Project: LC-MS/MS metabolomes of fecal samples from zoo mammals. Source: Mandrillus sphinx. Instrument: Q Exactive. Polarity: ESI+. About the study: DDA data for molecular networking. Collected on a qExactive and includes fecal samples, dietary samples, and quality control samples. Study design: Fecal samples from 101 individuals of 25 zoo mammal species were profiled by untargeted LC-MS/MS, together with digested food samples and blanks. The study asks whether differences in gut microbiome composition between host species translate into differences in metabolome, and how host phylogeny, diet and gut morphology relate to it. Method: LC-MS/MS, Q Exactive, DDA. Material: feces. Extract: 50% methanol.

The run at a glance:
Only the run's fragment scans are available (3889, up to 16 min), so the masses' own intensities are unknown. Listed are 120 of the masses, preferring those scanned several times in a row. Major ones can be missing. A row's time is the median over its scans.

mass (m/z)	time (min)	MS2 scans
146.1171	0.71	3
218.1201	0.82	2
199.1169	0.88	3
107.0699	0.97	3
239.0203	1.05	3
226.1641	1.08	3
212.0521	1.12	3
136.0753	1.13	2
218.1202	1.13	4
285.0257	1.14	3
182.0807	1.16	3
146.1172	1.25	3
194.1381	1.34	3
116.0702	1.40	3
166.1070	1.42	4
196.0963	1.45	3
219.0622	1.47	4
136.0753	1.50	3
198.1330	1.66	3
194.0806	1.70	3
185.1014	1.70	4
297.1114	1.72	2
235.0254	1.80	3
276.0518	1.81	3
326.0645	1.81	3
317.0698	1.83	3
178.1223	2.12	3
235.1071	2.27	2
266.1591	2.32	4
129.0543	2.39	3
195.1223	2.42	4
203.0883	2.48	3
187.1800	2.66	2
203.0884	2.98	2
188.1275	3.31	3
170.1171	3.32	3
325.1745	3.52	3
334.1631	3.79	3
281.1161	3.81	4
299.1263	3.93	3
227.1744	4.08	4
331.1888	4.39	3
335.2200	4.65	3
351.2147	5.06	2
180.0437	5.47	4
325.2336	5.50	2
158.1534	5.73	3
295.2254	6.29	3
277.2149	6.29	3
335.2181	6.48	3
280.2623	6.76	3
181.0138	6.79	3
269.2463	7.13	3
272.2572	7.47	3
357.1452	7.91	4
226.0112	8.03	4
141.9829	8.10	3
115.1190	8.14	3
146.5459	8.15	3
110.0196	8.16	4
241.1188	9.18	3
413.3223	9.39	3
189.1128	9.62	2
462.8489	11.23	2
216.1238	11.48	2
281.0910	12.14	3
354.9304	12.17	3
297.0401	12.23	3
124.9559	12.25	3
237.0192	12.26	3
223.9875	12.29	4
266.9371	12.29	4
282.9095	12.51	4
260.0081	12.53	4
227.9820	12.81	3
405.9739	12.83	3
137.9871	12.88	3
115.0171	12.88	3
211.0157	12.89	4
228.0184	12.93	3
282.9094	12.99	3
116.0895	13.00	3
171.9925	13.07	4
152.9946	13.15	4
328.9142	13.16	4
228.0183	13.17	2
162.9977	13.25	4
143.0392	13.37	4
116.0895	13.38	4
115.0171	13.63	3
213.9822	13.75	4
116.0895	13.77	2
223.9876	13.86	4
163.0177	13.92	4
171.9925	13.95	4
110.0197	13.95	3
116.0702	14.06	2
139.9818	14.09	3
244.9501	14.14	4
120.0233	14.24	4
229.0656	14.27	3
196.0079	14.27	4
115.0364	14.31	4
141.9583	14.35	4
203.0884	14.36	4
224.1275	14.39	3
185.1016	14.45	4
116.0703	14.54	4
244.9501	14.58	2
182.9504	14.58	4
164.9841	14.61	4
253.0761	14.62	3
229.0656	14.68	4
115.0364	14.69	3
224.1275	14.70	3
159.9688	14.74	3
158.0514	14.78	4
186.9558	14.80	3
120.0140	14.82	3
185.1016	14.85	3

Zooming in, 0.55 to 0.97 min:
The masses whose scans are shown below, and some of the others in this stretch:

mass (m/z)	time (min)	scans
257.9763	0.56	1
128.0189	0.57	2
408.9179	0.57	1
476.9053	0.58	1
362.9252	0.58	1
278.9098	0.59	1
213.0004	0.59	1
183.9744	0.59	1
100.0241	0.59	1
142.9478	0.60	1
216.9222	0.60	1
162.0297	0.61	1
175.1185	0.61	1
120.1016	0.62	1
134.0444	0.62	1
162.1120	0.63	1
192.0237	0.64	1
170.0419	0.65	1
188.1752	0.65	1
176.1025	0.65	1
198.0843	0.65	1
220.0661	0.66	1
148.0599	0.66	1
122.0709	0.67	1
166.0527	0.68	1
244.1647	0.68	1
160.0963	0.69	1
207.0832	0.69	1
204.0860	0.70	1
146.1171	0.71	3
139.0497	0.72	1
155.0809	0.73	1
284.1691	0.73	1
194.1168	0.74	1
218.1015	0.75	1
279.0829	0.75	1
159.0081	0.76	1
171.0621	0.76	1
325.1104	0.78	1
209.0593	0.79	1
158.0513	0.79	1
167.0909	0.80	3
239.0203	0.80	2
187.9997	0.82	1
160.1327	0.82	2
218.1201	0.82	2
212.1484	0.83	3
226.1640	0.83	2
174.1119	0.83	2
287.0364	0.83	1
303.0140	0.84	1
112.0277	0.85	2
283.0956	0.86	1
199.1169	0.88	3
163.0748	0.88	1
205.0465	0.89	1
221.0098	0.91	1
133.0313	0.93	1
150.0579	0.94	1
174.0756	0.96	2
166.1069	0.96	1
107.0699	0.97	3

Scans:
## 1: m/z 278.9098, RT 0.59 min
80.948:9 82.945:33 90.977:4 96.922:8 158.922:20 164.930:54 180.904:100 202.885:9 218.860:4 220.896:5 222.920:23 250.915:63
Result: Likely inorganic or metal-containing ion. Estimated probability 0.65.

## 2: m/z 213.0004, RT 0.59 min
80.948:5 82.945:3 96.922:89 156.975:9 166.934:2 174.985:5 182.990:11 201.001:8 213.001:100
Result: Likely inorganic or metal-containing ion. Estimated probability 0.65.

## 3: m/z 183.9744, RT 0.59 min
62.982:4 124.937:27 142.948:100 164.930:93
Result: Likely inorganic or metal-containing ion. Estimated probability 0.65.

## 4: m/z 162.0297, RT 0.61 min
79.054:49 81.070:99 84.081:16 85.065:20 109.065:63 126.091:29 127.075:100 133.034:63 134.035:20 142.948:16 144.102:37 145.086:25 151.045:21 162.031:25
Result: Small ions: 85.065 C5H9O+, 81.070 C6H9+, 79.054 C6H7+.

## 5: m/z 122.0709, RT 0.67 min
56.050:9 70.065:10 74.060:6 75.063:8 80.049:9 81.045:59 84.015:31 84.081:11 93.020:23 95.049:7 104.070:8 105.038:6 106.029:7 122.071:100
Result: Best ion formula, uncertain: C6H8N3+.

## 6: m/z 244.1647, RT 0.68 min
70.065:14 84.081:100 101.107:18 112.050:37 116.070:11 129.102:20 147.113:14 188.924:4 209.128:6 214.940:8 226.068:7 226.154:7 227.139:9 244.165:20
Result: Level 3: C11H21N3O3 | [M+H]+ | Lysylproline or isomer | NCCCCC(N)C(=O)N1CCCC1C(=O)O. (Organic acids and derivatives / Carboxylic acids and derivatives).
Peak formulas, by exact mass: 244.165 precursor; 227.139 C11H19N2O3+ (NH3 lost); 226.154 C11H20N3O2+ (H2O lost); 209.128 C11H17N2O2+ (H2O + NH3 lost); 147.113 C6H15N2O2+ (C5H7NO lost); 129.102 C6H13N2O+ (C5H9NO2 lost); 116.070 C5H10NO2+ (C6H12N2O lost); 112.050 C4H6N3O+ (C7H16O2 lost); 101.107 C5H13N2+ (C6H9NO3 lost); 84.081 C5H10N+ (C6H12N2O3 lost); 70.065 C4H8N+ (C7H14N2O3 lost)

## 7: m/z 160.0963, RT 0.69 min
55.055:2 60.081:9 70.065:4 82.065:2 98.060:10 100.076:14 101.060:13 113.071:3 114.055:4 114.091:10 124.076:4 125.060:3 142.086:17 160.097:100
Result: The ion is C7H14NO3+. Estimated probability 1.00.
Peak formulas, by exact mass: 160.097 precursor; 142.086 C7H12NO2+ (H2O lost); 125.060 C7H9O2+ (H2O + NH3 lost); 124.076 C7H10NO+ (2 H2O lost); 114.091 C6H12NO+ (CH2O2 lost); 114.055 C5H8NO2+ (C2H6O lost); 101.060 C5H9O2+ (C2H5NO lost); 100.076 C5H10NO+ (C2H4O2 lost); 98.060 C5H8NO+ (C2H6O2 lost); 82.065 C5H8N+ (C2H6O3 lost); 70.065 C4H8N+ (C3H6O3 lost); 60.081 C3H10N+ (C4H4O3 lost); 55.055 C4H7+ (C3H7NO3 lost)

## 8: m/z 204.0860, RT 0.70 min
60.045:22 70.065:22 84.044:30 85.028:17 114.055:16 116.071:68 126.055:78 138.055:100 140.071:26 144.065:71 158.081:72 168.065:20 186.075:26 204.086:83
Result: The ion is C8H14NO5+. Estimated probability 1.00.
Peak formulas, by exact mass: 204.086 precursor; 186.075 C8H12NO4+ (H2O lost); 168.065 C8H10NO3+ (2 H2O lost); 158.081 C7H12NO3+ (CH2O2 lost); 144.065 C6H10NO3+ (C2H4O2 lost); 140.071 C7H10NO2+ (CH2O2 + H2O lost); 138.055 C7H8NO2+; 126.055 C6H8NO2+ (C2H6O3 lost); 116.071 C5H10NO2+ (C3H4O3 lost); 114.055 C5H8NO2+ (C3H6O3 lost); 85.028 C4H5O2+ (C4H9NO3 lost); 84.044 C4H6NO+ (C4H8O4 lost); 70.065 C4H8N+ (C4H6O5 lost); 60.045 C2H6NO+ (C6H8O4 lost)

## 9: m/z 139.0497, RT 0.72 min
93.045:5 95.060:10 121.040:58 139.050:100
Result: Likely Urocanic acid, O=C(O)C=Cc1cnc[nH]1 (C6H6N2O2, [M+H]+). Estimated probability 0.81.
Peak formulas, by exact mass: 139.050 precursor; 121.040 C6H5N2O+ (H2O lost); 95.060 C5H7N2+ (CO2 lost); 93.045 C5H5N2+ (CH2O2 lost)
Chance of each structure for C6H6N2O2 [M+H]+: 81% Urocanic acid, O=C(O)C=Cc1cnc[nH]1; 19% not listed

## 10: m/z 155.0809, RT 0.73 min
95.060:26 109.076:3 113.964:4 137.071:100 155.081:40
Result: Likely formula C7H10N2O2 ([M+H]+, ion C7H11N2O2+). Estimated probability 0.88.
Peak formulas, by exact mass: 155.081 precursor; 137.071 C7H9N2O+ (H2O lost); 95.060 C5H7N2+ (C2H4O2 lost)

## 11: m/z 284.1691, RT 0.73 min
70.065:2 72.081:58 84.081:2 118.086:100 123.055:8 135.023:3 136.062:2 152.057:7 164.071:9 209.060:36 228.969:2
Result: Small ions: 118.086 C5H12NO2+, 72.081 C4H10N+.

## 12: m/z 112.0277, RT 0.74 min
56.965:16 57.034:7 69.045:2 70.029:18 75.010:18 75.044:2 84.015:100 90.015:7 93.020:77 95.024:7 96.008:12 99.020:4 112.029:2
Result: Small ions: 96.008 C4H2NO2+, 95.024 C4H3N2O+, 70.029 C3H4NO+.

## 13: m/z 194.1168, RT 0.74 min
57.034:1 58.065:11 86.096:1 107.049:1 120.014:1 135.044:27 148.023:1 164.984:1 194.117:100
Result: [M]+ of C11H16NO2; a weak lead is (4-carboxyphenyl)methyl-trimethylazanium, C[N+](C)(C)Cc1ccc(C(=O)O)cc1 or something close to it. Estimated probability 0.52.
Peak formulas, by exact mass: 194.117 precursor; 135.044 C8H7O2+ (C3H9N lost); 58.065 C3H8N+ (C8H8O2 lost)
Chance of each structure for C11H16NO2 [M]+: 49% (4-carboxyphenyl)methyl-trimethylazanium, C[N+](C)(C)Cc1ccc(C(=O)O)cc1; 6% (3-carboxyphenyl)methyl-trimethylazanium, C[N+](C)(C)Cc1cccc(C(=O)O)c1; 45% not listed

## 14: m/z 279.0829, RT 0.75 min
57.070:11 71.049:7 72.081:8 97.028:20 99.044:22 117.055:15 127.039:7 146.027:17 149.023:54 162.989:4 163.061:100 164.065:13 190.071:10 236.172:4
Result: Best ion formula, uncertain: C12H16NaO6+. A better scan would help confirm this.

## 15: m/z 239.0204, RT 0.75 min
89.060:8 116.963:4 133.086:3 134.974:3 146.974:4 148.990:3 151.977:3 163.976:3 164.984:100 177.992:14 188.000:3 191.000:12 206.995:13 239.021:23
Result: Reads as iron adduct ion (FeC6H15O6+). Estimated probability 0.93.

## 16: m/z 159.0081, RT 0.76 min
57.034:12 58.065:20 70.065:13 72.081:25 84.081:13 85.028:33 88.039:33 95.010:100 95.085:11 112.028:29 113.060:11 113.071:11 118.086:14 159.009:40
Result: Small ions: 85.028 C4H5O2+.

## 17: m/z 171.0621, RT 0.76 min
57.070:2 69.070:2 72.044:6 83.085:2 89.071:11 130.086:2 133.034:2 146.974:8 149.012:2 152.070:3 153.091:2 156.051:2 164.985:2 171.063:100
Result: Best ion formula, uncertain: C6H12NaO4+.

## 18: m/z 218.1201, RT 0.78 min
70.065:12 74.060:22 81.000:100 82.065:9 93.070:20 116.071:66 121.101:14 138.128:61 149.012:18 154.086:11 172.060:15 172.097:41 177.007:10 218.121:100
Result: Likely formula C10H19NO2S ([M+H]+, ion C10H20NO2S+). Estimated probability 0.78. Class: Sulfonyls.
Peak formulas, by exact mass: 218.121 precursor; 154.086 C8H12NO2+; 138.128 C9H16N+ (CH4O2S lost); 121.101 C9H13+; 116.071 C5H10NO2+ (C5H10S lost); 93.070 C7H9+; 82.065 C5H8N+ (C5H12O2S lost); 81.000 CH5O2S+ (C9H15N lost); 74.060 C3H8NO+ (C7H12OS lost); 70.065 C4H8N+ (C6H12O2S lost)
Chance of each structure for C10H19NO2S [M+H]+: 49% 9-methylsulfonylnonanenitrile, CS(=O)(=O)CCCCCCCCC#N; 51% not listed

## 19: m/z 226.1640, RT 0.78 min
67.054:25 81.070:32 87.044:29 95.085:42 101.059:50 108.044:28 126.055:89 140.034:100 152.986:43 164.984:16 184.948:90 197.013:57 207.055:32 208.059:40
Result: Small ions: 95.085 C7H11+, 81.070 C6H9+, 67.054 C5H7+.

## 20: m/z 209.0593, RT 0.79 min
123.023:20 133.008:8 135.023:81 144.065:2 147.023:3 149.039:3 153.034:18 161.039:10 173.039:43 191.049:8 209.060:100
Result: Reads as calcium adduct ion (CaC8H13N2O2+). A better scan would help confirm this. Estimated probability 0.69.

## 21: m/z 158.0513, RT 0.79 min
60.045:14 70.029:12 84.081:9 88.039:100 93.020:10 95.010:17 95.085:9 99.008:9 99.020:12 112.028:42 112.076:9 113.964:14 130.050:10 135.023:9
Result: Small ions: 112.076 C6H10NO+, 84.081 C5H10N+.

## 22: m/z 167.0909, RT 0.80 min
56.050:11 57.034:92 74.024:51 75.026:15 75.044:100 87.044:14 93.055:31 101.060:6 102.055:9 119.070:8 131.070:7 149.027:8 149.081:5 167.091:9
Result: Likely Diglycerol, OCC(O)COCC(O)CO (C6H14O5, [M+H]+). Estimated probability 0.75. Class: Glycerolipids.
Peak formulas, by exact mass: 167.091 precursor; 149.081 C6H13O4+ (H2O lost); 131.070 C6H11O3+ (2 H2O lost); 119.070 C5H11O3+ (CH4O2 lost); 101.060 C5H9O2+; 93.055 C3H9O3+ (C3H6O2 lost); 87.044 C4H7O2+; 75.044 C3H7O2+ (C3H8O3 lost); 57.034 C3H5O+
Chance of each structure for C6H14O5 [M+H]+: 75% Diglycerol, OCC(O)COCC(O)CO; 25% not listed

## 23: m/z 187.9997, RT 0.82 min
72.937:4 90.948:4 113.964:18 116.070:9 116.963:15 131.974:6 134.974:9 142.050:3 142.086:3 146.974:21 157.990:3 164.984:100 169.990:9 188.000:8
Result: Likely inorganic or metal-containing ion. Estimated probability 0.80.

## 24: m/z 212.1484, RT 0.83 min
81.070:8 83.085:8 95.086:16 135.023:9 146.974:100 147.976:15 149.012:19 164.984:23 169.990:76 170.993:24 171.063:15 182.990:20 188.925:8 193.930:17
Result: Best ion formula, uncertain: C8H22NO5+. Another ion of the same compound would help confirm this. Some main peaks are unassigned, so the spectrum may be mixed.

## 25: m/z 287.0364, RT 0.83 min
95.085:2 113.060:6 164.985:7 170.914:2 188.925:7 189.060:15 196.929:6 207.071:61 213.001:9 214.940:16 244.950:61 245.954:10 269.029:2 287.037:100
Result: Neutral losses: HPO3 to 207.071, H3PO4 to 189.060.

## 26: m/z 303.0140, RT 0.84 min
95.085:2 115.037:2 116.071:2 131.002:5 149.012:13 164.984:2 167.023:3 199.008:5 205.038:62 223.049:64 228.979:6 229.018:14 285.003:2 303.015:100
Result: Neutral losses: HPO3 to 223.049, H3PO4 to 205.038.

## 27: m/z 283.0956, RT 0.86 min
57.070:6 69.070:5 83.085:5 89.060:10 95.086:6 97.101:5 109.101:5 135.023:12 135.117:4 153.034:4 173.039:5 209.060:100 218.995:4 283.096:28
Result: Candidate ion formulas, none certain: C17H15O4+, score 0.67. If C17H15O4+: fragments: 209.060 C14H9O2+, 69.070 C5H9+.

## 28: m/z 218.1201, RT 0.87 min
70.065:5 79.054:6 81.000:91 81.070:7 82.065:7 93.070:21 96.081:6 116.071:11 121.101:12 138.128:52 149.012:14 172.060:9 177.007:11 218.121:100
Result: Likely formula C10H19NO2S ([M+H]+, ion C10H20NO2S+). Estimated probability 0.92.
Peak formulas, by exact mass: 218.121 precursor; 138.128 C9H16N+ (CH4O2S lost); 121.101 C9H13+; 116.071 C5H10NO2+ (C5H10S lost); 96.081 C6H10N+ (C4H10O2S lost); 93.070 C7H9+; 82.065 C5H8N+ (C5H12O2S lost); 81.070 C6H9+ (C4H11NO2S lost); 81.000 CH5O2S+ (C9H15N lost); 79.054 C6H7+; 70.065 C4H8N+ (C6H12O2S lost)
Chance of each structure for C10H19NO2S [M+H]+: 46% 9-methylsulfonylnonanenitrile, CS(=O)(=O)CCCCCCCCC#N; 54% not listed

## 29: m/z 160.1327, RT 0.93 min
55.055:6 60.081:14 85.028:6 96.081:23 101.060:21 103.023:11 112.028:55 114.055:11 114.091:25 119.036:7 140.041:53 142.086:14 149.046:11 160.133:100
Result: Best ion formula, uncertain: C8H18NO2+.

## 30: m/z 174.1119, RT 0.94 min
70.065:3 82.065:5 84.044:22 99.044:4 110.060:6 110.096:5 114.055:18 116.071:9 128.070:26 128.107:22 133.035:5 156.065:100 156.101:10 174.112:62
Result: Likely formula C8H15NO3 ([M+H]+, ion C8H16NO3+).

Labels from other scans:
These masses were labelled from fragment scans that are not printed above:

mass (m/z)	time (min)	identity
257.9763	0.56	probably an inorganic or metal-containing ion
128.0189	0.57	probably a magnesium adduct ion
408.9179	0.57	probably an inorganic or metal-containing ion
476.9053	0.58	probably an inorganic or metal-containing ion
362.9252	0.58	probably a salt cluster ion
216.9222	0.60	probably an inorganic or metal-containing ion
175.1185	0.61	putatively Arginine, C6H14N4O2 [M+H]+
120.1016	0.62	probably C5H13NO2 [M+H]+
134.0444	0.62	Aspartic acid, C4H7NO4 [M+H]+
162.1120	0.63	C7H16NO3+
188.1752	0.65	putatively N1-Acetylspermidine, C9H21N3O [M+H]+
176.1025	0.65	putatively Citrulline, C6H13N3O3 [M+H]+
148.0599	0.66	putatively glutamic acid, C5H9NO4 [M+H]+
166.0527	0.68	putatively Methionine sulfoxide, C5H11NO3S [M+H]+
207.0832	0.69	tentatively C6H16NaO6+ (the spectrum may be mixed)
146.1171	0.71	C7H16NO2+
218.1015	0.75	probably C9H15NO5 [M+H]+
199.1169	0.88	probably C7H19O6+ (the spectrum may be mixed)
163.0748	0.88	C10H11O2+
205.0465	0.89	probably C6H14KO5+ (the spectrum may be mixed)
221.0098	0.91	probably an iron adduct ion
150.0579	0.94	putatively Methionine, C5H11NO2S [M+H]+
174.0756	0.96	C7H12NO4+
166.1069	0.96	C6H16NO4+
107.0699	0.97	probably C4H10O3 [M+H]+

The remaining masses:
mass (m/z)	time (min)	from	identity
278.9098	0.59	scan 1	probably an inorganic or metal-containing ion
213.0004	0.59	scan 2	probably an inorganic or metal-containing ion
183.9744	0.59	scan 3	probably an inorganic or metal-containing ion
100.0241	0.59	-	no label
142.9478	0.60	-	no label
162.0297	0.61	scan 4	no label
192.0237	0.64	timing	probably [M+2Na-H]+ of the molecule that gives 148.0599 (putatively glutamic acid)
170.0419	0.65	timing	probably [M+Na]+ of the molecule that gives 148.0599 (putatively glutamic acid)
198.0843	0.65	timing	probably [M+Na]+ of the molecule that gives 176.1025 (putatively Citrulline)
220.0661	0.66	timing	probably [M+2Na-H]+ of the molecule that gives 176.1025 (putatively Citrulline)
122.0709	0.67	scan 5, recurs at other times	tentatively C6H8N3+ (perhaps background, or a peak's tail)
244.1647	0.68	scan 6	tentatively Lysylproline or an isomer, C11H21N3O3 [M+H]+
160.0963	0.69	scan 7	C7H14NO3+
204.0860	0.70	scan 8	C8H14NO5+
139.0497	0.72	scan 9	likely Urocanic acid, C6H6N2O2 [M+H]+
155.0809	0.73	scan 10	probably C7H10N2O2 [M+H]+
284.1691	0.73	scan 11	no label
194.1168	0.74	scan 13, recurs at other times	tentatively (4-carboxyphenyl)methyl-trimethylazanium or an isomer, C11H16NO2 [M]+, usually a lab contaminant (perhaps background, or a peak's tail)
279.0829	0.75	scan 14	tentatively C12H16NaO6+
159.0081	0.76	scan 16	no label
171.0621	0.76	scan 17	tentatively C6H12NaO4+
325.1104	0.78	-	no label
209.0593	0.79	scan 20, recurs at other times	probably a calcium adduct ion (perhaps background, or a peak's tail)
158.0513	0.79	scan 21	no label
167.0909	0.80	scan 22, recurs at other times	likely Diglycerol, C6H14O5 [M+H]+ (perhaps background, or a peak's tail)
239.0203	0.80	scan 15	probably an iron adduct ion
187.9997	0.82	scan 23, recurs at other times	probably an inorganic or metal-containing ion (perhaps background, or a peak's tail)
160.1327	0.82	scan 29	tentatively C8H18NO2+
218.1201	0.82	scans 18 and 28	probably C10H19NO2S [M+H]+
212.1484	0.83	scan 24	tentatively C8H22NO5+ (the spectrum may be mixed)
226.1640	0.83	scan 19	no label
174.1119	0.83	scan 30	probably C8H15NO3 [M+H]+
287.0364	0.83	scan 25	no label
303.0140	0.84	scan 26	no label
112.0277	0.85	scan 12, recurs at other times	no label (perhaps background, or a peak's tail)
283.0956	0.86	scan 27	no label
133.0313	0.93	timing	probably [M+H-NH3]+ of the molecule that gives 150.0579 (putatively Methionine)

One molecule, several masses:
- At 0.65 min, 3 masses probably come from one molecule, putatively Citrulline (C6H13N3O3): 176.1025 [M+H]+, 198.0843 [M+Na]+ and 220.0661 [M+2Na-H]+.
- At 0.66 min, 3 masses probably come from one molecule, putatively glutamic acid (C5H9NO4): 148.0599 [M+H]+, 170.0419 [M+Na]+ and 192.0237 [M+2Na-H]+.
- At 0.94 min, 2 masses probably come from one molecule, putatively Methionine (C5H11NO2S): 150.0579 [M+H]+ and 133.0313 [M+H-NH3]+.